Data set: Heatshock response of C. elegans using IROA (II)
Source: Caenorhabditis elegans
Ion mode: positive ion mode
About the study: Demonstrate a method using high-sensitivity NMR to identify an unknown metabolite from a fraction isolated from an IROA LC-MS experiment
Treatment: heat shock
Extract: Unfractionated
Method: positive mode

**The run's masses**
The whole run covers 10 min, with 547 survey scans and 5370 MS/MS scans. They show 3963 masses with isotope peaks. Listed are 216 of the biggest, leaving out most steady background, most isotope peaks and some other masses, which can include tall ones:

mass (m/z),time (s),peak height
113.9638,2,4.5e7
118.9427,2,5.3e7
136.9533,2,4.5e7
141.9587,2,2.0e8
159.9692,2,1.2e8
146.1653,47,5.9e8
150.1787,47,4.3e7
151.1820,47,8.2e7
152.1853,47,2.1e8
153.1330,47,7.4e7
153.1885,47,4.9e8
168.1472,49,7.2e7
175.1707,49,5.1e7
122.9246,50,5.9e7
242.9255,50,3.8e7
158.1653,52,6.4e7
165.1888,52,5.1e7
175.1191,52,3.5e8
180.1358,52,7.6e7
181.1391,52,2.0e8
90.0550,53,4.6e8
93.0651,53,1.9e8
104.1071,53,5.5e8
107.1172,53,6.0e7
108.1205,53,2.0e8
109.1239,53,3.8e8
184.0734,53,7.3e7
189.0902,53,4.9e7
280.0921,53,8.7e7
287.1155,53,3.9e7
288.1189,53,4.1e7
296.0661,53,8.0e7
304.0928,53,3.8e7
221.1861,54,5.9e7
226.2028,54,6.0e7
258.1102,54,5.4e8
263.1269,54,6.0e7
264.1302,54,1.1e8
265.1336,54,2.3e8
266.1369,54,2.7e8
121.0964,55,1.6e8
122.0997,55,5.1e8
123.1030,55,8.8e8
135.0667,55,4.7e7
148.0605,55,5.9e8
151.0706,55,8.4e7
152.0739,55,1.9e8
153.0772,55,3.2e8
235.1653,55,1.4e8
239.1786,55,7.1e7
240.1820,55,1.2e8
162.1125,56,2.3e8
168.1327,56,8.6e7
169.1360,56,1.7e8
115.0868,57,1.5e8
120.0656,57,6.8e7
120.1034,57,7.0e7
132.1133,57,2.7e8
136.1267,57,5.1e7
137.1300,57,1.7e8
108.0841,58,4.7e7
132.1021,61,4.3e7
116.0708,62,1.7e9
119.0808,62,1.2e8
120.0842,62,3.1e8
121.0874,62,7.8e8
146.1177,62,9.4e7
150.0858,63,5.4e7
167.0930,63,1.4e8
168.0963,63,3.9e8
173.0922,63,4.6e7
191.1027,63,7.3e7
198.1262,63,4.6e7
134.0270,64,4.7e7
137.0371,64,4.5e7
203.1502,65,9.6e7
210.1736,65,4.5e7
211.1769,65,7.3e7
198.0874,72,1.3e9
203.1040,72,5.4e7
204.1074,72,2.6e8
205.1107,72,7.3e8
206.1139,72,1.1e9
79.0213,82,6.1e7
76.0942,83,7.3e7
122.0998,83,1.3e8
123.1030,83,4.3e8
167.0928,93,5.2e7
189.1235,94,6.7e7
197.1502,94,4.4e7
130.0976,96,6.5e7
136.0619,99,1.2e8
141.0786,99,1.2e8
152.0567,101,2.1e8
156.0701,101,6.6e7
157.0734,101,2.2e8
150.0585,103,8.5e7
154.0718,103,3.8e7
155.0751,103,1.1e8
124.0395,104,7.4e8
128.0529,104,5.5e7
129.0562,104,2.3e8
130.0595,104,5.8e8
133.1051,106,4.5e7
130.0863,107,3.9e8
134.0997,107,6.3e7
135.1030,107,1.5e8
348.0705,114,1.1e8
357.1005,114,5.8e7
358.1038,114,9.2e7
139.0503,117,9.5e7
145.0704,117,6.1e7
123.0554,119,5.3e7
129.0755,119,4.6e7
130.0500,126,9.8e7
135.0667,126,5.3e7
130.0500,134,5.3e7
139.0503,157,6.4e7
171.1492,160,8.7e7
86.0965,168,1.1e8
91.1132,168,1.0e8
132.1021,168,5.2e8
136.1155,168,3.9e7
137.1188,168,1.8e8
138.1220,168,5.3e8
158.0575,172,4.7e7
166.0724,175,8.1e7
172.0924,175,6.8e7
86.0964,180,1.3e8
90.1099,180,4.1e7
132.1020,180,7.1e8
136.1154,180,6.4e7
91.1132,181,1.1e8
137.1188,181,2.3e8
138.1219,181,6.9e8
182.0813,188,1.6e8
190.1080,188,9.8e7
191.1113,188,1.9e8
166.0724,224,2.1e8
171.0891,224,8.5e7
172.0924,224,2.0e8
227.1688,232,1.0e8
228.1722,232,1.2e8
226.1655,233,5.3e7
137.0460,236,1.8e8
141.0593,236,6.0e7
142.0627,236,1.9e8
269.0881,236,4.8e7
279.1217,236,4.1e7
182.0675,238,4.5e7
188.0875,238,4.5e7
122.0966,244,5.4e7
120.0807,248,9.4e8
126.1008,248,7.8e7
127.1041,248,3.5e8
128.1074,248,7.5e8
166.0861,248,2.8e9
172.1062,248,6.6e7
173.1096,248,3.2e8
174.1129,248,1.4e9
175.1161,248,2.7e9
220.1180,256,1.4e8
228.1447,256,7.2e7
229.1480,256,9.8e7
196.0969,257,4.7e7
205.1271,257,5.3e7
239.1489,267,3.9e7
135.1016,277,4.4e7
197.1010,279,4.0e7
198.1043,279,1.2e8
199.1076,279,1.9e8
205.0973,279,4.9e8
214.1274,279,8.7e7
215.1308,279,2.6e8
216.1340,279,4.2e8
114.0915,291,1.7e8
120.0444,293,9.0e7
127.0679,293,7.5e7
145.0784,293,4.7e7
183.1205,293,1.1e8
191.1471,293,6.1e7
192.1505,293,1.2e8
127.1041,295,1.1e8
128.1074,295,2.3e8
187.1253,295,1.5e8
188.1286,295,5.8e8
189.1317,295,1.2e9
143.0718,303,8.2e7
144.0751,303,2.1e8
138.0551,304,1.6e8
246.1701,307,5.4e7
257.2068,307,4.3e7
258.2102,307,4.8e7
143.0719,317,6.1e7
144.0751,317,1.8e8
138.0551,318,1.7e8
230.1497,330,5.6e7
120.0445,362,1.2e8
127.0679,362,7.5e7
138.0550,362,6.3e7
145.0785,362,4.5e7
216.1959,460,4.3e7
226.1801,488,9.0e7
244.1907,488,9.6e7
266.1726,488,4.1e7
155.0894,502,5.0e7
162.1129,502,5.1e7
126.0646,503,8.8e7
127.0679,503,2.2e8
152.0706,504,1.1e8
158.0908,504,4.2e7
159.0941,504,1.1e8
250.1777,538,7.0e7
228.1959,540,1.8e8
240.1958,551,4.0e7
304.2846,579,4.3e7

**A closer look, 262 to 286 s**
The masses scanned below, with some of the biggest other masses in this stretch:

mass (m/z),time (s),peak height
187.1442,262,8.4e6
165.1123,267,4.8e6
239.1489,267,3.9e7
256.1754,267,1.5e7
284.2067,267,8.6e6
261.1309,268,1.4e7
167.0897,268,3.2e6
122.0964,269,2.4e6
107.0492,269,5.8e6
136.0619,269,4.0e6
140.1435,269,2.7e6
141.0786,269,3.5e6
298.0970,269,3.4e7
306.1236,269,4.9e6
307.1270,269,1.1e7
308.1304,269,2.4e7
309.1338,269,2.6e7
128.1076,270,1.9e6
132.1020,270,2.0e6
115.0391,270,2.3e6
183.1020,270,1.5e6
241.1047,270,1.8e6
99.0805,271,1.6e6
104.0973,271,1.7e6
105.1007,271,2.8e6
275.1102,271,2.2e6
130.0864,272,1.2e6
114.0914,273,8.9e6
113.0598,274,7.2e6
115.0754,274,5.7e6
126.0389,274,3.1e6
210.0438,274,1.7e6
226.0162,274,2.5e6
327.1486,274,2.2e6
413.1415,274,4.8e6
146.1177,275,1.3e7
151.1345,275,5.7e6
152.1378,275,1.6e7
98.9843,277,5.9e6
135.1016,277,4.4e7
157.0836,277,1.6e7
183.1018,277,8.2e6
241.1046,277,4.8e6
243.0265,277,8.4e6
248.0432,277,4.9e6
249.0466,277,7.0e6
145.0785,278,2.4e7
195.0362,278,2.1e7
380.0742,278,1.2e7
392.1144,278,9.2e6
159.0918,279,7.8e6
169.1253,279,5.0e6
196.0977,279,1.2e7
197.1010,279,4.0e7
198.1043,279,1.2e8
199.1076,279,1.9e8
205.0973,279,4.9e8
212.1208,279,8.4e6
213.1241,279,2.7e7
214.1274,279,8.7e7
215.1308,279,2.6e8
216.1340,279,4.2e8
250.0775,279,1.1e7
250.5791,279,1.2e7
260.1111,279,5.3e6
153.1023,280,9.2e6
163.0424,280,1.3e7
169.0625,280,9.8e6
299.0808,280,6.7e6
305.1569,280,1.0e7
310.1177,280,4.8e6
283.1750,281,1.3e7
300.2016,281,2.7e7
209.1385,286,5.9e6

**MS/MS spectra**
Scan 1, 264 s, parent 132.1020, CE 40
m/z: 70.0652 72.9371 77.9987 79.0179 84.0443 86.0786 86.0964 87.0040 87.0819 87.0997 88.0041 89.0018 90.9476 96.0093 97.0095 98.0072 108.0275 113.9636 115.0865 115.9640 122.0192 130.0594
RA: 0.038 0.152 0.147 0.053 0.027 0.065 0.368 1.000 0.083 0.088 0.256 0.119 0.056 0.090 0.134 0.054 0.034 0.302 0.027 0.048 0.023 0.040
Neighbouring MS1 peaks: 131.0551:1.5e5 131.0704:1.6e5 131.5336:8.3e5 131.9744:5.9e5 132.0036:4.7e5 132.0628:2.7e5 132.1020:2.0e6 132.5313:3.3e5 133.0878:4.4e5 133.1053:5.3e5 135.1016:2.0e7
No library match. No confident formula. Losses from the precursor: CH2O2 to 86.0964. Low-mass fragments fit 86.0964 C5H12N+. Commonly read as 86.0964 (leucine or isoleucine immonium), though other structures fit. The spectrum may be mixed.

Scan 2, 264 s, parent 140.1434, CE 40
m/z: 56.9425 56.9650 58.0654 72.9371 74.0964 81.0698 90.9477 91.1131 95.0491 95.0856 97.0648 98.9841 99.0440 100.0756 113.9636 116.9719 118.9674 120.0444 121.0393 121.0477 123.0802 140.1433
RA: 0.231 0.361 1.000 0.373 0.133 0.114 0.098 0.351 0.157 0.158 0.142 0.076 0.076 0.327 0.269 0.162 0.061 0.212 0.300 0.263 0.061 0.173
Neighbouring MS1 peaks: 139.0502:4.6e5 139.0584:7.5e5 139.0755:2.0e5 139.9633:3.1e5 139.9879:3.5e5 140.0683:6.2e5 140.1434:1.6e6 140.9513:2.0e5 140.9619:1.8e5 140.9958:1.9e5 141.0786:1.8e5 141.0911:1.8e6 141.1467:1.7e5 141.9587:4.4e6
Ion formula C9H18N+; adduct and structure open. Some main peaks are unassigned, so the spectrum may be mixed. The spectrum may be mixed.

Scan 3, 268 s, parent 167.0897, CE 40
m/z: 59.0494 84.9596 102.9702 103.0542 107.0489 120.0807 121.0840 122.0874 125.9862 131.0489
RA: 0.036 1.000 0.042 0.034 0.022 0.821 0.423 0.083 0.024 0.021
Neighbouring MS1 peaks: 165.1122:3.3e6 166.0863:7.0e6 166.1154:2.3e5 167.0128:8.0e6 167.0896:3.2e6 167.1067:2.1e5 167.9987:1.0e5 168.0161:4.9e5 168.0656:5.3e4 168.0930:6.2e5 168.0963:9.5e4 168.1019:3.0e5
Ion formula C9H12NO2+; adduct and structure open. The selected precursor is its M+1 isotope peak. The spectrum may be mixed.

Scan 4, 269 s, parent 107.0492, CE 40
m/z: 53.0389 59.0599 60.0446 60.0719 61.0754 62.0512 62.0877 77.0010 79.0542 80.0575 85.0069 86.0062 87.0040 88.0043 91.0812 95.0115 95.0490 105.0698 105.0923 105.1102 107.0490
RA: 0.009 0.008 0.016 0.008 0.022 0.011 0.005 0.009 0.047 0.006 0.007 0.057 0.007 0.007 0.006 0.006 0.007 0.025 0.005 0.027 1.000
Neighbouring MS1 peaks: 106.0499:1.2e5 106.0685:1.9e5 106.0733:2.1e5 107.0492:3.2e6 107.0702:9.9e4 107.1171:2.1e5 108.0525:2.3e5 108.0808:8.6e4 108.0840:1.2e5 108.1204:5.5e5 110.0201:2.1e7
Tentative composition C7H7O+.

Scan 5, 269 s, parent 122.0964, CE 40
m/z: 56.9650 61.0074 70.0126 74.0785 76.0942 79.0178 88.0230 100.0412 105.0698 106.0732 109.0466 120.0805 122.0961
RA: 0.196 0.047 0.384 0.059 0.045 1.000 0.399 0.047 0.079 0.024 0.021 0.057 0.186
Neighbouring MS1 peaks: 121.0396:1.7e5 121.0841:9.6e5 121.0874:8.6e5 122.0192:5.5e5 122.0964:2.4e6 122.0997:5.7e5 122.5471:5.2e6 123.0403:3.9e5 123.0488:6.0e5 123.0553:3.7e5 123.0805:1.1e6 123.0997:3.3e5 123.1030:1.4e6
Tentative composition C8H12N+. This spectrum alone may not be enough to confirm it. Some main peaks are unassigned, so the spectrum may be mixed. The spectrum may be mixed.

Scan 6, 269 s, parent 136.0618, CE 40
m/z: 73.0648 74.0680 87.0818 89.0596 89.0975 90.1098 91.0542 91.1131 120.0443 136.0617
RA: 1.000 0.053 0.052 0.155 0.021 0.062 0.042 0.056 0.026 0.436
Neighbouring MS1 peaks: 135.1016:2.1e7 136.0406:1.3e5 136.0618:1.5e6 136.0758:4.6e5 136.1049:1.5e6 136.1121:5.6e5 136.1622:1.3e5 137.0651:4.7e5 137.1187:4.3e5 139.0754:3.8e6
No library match. No confident formula. Low-mass fragments fit 89.0596 C4H9O2+, 73.0648 C4H9O+. Commonly read as 89.0596 (polyethylene glycol unit), though other structures fit. The spectrum may be mixed.

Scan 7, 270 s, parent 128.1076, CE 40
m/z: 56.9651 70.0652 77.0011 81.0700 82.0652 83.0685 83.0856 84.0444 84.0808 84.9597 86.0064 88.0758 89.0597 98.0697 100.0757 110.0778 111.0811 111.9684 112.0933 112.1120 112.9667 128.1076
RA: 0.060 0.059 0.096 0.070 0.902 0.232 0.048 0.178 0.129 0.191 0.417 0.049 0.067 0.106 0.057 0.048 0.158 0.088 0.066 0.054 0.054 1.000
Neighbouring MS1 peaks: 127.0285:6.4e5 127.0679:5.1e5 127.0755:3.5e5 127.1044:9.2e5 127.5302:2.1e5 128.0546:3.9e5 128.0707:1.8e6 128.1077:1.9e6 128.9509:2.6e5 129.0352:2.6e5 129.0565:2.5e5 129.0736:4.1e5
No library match. No confident formula. Losses from the precursor: C2H6O to 82.0652. Low-mass fragments fit 84.0808 C5H10N+, 84.0444 C4H6NO+, 82.0652 C5H8N+, 81.0700 C6H9+, 70.0652 C4H8N+. Commonly read as 84.0444 (glutamate or glutamine fragment), though other structures fit. The spectrum may be mixed.

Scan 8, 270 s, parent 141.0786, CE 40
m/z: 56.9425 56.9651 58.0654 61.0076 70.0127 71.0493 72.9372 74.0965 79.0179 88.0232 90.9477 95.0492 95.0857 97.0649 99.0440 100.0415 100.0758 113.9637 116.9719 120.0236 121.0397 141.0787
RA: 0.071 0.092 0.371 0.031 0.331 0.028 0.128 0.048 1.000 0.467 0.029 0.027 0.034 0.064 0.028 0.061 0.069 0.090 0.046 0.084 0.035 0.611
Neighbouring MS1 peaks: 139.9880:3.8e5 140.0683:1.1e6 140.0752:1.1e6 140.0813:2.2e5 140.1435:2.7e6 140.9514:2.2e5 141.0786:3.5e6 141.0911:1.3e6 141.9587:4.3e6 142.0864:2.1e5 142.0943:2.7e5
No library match. No confident formula. Low-mass fragments fit 100.0758 C5H10NO+, 97.0649 C6H9O+, 58.0654 C3H8N+.

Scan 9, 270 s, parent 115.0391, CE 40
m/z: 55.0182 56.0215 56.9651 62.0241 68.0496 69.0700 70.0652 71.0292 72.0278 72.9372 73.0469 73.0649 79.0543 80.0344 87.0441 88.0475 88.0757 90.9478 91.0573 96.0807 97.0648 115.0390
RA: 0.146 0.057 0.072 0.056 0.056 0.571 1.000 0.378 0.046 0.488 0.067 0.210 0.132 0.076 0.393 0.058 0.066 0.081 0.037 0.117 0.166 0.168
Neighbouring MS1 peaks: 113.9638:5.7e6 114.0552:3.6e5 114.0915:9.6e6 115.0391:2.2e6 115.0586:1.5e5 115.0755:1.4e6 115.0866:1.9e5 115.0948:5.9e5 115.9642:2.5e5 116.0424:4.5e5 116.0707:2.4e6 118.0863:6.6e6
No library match. No confident formula. Losses from the precursor: CO to 87.0441. Low-mass fragments fit 87.0441 C4H7O2+, 55.0182 C3H3O+. The spectrum may be mixed.

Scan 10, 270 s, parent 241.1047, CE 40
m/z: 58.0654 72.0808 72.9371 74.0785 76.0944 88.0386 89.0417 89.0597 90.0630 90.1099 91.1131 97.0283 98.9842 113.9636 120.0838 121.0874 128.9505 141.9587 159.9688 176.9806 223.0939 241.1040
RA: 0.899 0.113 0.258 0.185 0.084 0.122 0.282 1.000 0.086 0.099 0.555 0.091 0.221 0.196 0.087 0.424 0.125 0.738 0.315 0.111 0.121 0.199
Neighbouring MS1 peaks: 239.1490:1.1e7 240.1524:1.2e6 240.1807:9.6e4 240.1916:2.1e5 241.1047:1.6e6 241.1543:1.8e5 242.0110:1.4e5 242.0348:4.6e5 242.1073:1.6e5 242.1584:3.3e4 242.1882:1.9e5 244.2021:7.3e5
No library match. No confident formula. Losses from the precursor: H2O to 223.0939. Low-mass fragments fit 89.0597 C4H9O2+, 72.0808 C4H10N+, 58.0654 C3H8N+. Commonly read as 89.0597 (polyethylene glycol unit), though other structures fit.

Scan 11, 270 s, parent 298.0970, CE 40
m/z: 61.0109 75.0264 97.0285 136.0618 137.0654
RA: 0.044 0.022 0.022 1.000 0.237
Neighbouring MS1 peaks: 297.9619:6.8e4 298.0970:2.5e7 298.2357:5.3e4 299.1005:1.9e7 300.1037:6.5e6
5'-methylthioadenosine, C11H15N5O3S, [M+H]+, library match (level 2). SMILES CSCC1OC(n2cnc3c(N)ncnc32)C(O)C1O

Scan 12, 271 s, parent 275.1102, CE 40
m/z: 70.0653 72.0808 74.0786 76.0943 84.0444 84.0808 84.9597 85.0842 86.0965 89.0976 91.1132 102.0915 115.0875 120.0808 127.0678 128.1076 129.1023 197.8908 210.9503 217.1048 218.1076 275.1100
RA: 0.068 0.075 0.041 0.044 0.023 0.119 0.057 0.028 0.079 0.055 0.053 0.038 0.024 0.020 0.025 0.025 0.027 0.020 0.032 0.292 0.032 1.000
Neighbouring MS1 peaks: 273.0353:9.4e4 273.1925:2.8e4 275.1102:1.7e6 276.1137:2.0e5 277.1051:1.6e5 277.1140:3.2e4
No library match. No confident formula. Low-mass fragments fit 102.0915 C5H12NO+, 86.0965 C5H12N+, 84.0808 C5H10N+, 72.0808 C4H10N+, 70.0653 C4H8N+. Commonly read as 86.0965 (leucine or isoleucine immonium), 84.0808 (lysine or pipecolate immonium), 70.0653 (proline immonium), though other structures fit.

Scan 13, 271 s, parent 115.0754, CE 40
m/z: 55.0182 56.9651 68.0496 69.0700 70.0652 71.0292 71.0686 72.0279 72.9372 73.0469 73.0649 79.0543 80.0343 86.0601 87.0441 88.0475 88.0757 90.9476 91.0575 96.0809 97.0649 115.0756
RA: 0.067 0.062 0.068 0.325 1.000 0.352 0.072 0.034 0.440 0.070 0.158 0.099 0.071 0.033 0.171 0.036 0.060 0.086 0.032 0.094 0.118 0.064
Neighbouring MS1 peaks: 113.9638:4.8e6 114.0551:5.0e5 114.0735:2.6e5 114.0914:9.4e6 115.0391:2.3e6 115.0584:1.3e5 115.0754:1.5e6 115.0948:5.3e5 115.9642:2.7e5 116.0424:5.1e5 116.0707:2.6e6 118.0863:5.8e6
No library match. No confident formula. Losses from the precursor: CH2O2 to 69.0700. Low-mass fragments fit 97.0649 C6H9O+, 87.0441 C4H7O2+, 73.0649 C4H9O+, 70.0652 C4H8N+, 69.0700 C5H9+. Commonly read as 70.0652 (proline immonium), though other structures fit. The spectrum may be mixed.

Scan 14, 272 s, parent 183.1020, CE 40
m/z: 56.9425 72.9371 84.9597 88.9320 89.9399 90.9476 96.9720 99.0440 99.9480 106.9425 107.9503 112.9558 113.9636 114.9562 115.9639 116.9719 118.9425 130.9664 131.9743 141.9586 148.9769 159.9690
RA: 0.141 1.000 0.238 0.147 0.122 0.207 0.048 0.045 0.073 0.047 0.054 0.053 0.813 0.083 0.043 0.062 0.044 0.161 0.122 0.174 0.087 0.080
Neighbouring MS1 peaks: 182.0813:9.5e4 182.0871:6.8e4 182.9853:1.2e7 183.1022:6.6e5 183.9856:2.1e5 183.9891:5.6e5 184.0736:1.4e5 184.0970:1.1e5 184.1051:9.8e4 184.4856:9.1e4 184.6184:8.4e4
Reads as inorganic or metal-containing ion. Estimated probability 0.80. The spectrum may be mixed.

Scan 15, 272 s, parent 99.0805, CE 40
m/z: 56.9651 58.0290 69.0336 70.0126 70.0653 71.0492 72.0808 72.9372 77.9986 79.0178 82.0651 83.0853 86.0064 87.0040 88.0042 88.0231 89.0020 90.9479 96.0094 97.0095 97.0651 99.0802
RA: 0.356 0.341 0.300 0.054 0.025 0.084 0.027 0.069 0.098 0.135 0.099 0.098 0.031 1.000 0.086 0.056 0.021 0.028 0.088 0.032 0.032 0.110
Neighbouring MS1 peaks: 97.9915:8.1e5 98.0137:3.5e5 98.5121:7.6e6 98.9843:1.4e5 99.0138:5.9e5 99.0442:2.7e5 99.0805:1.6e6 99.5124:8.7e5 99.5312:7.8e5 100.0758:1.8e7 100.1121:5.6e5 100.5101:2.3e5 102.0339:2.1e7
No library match. No confident formula. Low-mass fragments fit 83.0853 C6H11+, 71.0492 C4H7O+, 69.0336 C4H5O+. The spectrum may be mixed.

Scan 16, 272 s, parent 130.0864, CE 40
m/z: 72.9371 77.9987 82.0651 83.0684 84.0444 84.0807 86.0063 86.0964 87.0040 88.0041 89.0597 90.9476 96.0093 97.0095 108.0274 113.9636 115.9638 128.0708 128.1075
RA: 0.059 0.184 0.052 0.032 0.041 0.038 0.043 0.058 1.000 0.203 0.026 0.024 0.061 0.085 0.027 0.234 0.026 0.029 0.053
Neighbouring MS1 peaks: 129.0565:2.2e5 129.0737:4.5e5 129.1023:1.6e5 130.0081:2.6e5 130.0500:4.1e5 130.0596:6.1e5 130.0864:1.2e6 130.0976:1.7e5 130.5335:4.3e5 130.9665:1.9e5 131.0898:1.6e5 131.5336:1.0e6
Tentative composition C6H12NO2+. Some main peaks are unassigned, so the spectrum may be mixed. The spectrum may be mixed.

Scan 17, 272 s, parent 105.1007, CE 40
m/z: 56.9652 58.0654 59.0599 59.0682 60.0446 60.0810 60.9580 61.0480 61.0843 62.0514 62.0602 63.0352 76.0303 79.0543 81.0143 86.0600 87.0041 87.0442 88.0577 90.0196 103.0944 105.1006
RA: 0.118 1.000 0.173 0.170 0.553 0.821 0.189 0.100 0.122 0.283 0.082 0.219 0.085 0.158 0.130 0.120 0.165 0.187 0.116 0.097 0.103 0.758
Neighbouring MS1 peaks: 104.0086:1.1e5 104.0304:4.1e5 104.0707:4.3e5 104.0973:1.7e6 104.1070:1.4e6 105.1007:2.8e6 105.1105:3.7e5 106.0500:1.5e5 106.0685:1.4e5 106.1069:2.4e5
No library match. No confident formula. Losses from the precursor: C2H6O to 59.0599. Low-mass fragments fit 62.0602 C2H8NO+, 60.0810 C3H10N+, 60.0446 C2H6NO+, 58.0654 C3H8N+.

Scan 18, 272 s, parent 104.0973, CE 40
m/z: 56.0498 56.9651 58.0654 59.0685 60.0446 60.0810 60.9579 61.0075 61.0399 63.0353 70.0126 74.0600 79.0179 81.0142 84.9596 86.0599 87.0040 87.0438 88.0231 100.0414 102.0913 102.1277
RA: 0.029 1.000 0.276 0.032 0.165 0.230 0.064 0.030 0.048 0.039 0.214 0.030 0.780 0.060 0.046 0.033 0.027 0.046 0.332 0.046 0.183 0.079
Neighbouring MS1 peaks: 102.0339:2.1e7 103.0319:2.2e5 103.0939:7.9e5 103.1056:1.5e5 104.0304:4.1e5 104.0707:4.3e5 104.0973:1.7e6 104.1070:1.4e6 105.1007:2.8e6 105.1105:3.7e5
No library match. No confident formula. The spectrum may be mixed.

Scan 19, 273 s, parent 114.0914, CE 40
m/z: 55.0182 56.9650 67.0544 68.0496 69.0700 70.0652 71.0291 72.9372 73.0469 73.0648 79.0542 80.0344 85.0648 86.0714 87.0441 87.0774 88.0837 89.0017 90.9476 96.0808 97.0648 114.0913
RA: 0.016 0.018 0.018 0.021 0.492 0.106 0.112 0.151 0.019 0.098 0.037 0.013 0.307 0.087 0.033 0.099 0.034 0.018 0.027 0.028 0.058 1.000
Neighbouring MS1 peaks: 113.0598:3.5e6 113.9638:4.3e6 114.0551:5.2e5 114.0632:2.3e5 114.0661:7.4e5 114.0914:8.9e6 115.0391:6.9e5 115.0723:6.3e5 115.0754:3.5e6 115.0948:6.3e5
Ion C6H12NO+, likely [M+H]+ of C6H11NO; structure open. Estimated probability 0.83.

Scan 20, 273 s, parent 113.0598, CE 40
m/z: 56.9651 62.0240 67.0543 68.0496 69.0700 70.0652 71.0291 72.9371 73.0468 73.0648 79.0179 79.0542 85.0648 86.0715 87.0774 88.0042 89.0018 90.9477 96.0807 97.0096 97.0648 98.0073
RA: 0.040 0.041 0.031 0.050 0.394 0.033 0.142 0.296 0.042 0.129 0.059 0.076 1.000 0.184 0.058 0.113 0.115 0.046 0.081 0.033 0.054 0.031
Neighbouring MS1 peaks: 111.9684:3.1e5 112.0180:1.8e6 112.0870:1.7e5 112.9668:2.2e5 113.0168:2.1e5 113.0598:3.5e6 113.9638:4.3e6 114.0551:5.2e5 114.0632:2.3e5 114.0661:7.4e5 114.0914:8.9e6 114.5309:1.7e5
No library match. No confident formula. Losses from the precursor: CO to 85.0648, CO2 to 69.0700. Low-mass fragments fit 97.0648 C6H9O+, 85.0648 C5H9O+, 79.0542 C6H7+, 73.0648 C4H9O+, 69.0700 C5H9+.

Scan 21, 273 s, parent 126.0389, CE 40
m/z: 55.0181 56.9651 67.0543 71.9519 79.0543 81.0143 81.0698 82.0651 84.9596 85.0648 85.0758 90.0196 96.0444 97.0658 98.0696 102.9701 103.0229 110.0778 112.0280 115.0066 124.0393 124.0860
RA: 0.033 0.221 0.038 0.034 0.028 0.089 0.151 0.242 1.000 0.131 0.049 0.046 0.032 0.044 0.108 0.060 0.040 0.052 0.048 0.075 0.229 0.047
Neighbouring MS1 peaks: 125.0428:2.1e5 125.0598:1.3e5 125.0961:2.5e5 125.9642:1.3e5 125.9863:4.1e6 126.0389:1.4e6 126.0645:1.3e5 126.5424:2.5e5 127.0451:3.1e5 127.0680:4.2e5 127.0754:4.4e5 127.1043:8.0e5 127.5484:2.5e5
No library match. No confident formula. The spectrum may be mixed.

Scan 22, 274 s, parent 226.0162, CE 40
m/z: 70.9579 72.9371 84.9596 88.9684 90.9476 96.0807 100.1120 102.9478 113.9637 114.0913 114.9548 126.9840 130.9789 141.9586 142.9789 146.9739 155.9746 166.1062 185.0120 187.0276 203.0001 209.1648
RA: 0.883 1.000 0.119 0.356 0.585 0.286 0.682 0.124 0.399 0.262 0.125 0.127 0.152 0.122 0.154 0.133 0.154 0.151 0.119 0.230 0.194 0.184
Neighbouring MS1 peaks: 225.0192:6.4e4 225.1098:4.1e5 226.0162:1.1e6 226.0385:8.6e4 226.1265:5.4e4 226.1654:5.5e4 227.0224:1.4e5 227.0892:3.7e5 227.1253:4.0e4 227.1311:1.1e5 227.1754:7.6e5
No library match. No confident formula.

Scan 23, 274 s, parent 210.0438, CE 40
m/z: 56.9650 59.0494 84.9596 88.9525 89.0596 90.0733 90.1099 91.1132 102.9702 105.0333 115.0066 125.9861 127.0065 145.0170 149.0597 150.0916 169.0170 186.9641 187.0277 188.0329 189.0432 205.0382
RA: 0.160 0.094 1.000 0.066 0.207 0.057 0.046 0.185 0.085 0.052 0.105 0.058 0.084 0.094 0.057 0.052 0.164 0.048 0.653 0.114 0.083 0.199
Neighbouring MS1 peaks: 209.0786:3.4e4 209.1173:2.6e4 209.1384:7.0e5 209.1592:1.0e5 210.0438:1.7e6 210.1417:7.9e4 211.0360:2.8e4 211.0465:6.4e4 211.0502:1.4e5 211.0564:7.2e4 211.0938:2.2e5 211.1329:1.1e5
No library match. No confident formula. Low-mass fragments fit 89.0596 C4H9O2+, 59.0494 C3H7O+. Commonly read as 89.0596 (polyethylene glycol unit), though other structures fit.

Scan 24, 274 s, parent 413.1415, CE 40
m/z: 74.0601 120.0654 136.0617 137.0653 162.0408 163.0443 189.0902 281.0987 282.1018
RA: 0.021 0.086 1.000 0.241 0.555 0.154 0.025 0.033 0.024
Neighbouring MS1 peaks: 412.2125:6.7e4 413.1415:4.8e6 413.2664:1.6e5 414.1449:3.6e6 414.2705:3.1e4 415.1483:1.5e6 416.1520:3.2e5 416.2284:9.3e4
Level 2: N6-Threonylcarbamoyladenosine | C15H20N6O8 | [M+H]+ | CC(O)C(NC(=O)Nc1ncnc2c1ncn2C1OC(CO)C(O)C1O)C(=O)O Stereochemistry is not determined.

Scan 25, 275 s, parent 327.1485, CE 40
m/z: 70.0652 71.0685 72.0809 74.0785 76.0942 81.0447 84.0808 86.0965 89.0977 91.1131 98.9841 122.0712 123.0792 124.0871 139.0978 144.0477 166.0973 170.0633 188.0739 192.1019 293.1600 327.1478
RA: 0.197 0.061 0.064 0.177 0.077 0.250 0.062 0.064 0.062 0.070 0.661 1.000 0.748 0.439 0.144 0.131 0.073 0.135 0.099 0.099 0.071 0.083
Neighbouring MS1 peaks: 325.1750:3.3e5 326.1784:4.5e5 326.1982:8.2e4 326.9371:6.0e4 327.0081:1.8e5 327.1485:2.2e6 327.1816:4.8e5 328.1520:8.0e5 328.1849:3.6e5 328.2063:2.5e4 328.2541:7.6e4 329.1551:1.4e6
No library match. No confident formula. Low-mass fragments fit 139.0978 C6H11N4+, 124.0871 C6H10N3+, 122.0712 C6H8N3+, 81.0447 C4H5N2+, 70.0652 C4H8N+. Commonly read as 70.0652 (proline immonium), though other structures fit.

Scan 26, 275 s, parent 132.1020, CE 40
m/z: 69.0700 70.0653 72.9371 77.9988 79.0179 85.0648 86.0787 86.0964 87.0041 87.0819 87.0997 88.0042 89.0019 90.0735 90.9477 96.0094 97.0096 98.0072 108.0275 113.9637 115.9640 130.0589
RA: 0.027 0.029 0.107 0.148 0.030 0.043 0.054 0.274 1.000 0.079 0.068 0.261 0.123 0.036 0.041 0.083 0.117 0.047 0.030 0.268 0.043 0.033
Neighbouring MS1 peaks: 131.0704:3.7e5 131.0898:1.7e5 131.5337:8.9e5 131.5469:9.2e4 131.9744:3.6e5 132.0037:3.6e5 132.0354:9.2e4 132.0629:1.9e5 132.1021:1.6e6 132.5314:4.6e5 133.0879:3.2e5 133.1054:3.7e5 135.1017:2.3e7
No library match. No confident formula. Low-mass fragments fit 86.0964 C5H12N+. Commonly read as 86.0964 (leucine or isoleucine immonium), though other structures fit. The spectrum may be mixed.

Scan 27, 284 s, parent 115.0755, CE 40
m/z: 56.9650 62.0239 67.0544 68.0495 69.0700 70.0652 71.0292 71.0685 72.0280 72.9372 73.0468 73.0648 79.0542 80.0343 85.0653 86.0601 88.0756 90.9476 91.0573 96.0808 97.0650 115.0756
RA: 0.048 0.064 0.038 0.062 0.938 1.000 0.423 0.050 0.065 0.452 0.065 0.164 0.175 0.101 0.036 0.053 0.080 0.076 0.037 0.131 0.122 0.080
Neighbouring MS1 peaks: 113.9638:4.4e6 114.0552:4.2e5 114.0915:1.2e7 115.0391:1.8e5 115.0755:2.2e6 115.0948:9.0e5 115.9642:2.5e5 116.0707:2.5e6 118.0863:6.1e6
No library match. No confident formula. Losses from the precursor: H2O to 97.0650, 2 H2O to 79.0542, C2H2O to 73.0648, CH2O2 to 69.0700. Low-mass fragments fit 97.0650 C6H9O+, 73.0648 C4H9O+, 70.0652 C4H8N+, 69.0700 C5H9+, 68.0495 C4H6N+. Commonly read as 70.0652 (proline immonium), though other structures fit.

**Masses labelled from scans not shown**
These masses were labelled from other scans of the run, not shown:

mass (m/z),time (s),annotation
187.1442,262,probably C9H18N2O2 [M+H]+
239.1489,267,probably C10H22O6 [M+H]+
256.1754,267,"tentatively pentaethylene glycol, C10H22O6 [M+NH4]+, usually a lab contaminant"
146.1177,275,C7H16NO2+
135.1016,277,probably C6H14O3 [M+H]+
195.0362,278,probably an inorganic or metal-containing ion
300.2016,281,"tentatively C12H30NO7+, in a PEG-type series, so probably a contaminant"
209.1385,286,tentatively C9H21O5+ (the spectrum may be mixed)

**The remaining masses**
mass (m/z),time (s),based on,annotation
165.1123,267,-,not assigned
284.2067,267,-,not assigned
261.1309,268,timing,"probably [M+Na]+ of the molecule that gives 256.1754 (tentatively pentaethylene glycol), usually a lab contaminant"
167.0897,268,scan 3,perhaps an isotope peak of C9H12NO2+
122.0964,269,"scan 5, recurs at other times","tentatively C8H12N+ (the spectrum may be mixed) (perhaps background, or a peak's tail)"
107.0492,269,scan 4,tentatively C7H7O+
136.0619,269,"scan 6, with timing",probably an in-source fragment of the molecule that gives 298.0970 (putatively 5'-methylthioadenosine)
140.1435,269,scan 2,probably C9H18N+ (the spectrum may be mixed)
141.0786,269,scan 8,not assigned
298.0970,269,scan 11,"putatively 5'-methylthioadenosine, C11H15N5O3S [M+H]+"
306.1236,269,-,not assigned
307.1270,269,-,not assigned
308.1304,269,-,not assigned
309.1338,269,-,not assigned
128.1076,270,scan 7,not assigned
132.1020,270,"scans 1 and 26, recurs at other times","not assigned (perhaps background, or a peak's tail)"
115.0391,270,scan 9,not assigned
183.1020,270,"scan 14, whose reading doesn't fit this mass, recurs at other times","not assigned (perhaps background, or a peak's tail)"
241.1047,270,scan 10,not assigned
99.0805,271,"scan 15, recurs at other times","not assigned (perhaps background, or a peak's tail)"
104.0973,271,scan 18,not assigned
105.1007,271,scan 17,not assigned
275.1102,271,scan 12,not assigned
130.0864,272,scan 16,tentatively C6H12NO2+ (the spectrum may be mixed)
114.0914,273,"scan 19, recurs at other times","probably C6H11NO [M+H]+ (perhaps background, or a peak's tail)"
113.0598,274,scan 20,not assigned
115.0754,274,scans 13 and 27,not assigned
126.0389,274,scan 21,not assigned
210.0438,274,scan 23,not assigned
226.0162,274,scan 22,not assigned
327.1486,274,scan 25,not assigned
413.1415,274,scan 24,"putatively N6-Threonylcarbamoyladenosine, C15H20N6O8 [M+H]+"
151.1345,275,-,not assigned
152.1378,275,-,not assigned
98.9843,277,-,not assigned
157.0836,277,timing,probably [M+Na]+ of the molecule that gives 135.1016 (C6H14O3)
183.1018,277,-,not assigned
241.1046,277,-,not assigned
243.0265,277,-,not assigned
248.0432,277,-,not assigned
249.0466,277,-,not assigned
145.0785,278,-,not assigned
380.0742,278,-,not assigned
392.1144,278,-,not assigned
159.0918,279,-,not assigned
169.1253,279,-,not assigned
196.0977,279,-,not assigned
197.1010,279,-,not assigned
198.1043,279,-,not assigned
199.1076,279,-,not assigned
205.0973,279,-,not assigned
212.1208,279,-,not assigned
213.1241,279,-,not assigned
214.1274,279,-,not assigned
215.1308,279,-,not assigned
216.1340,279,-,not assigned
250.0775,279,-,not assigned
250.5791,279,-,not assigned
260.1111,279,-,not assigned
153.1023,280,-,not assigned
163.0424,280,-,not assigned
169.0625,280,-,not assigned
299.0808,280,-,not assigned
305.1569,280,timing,"probably [M+Na]+ of the molecule that gives 300.2016 (tentatively C12H26O7), in a PEG-type series, so probably a contaminant"
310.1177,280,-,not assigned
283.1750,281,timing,"probably [M+H]+ of the molecule that gives 300.2016 (tentatively C12H26O7), in a PEG-type series, so probably a contaminant"

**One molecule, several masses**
- At 267 s, 2 masses probably come from one molecule, tentatively pentaethylene glycol (C10H22O6), usually a lab contaminant: 256.1754 [M+NH4]+ and 261.1309 [M+Na]+.
- At 269 s, 2 masses probably come from one molecule, putatively 5'-methylthioadenosine (C11H15N5O3S): 298.0970 [M+H]+ and 136.0619 fragment.
- At 277 s, 2 masses probably come from one molecule, C6H14O3: 135.1016 [M+H]+ and 157.0836 [M+Na]+.
- At 281 s, 3 masses probably come from one molecule, C12H26O7, in a PEG-type series, so probably a contaminant: 300.2016 [M+NH4]+, 283.1750 [M+H]+ and 305.1569 [M+Na]+.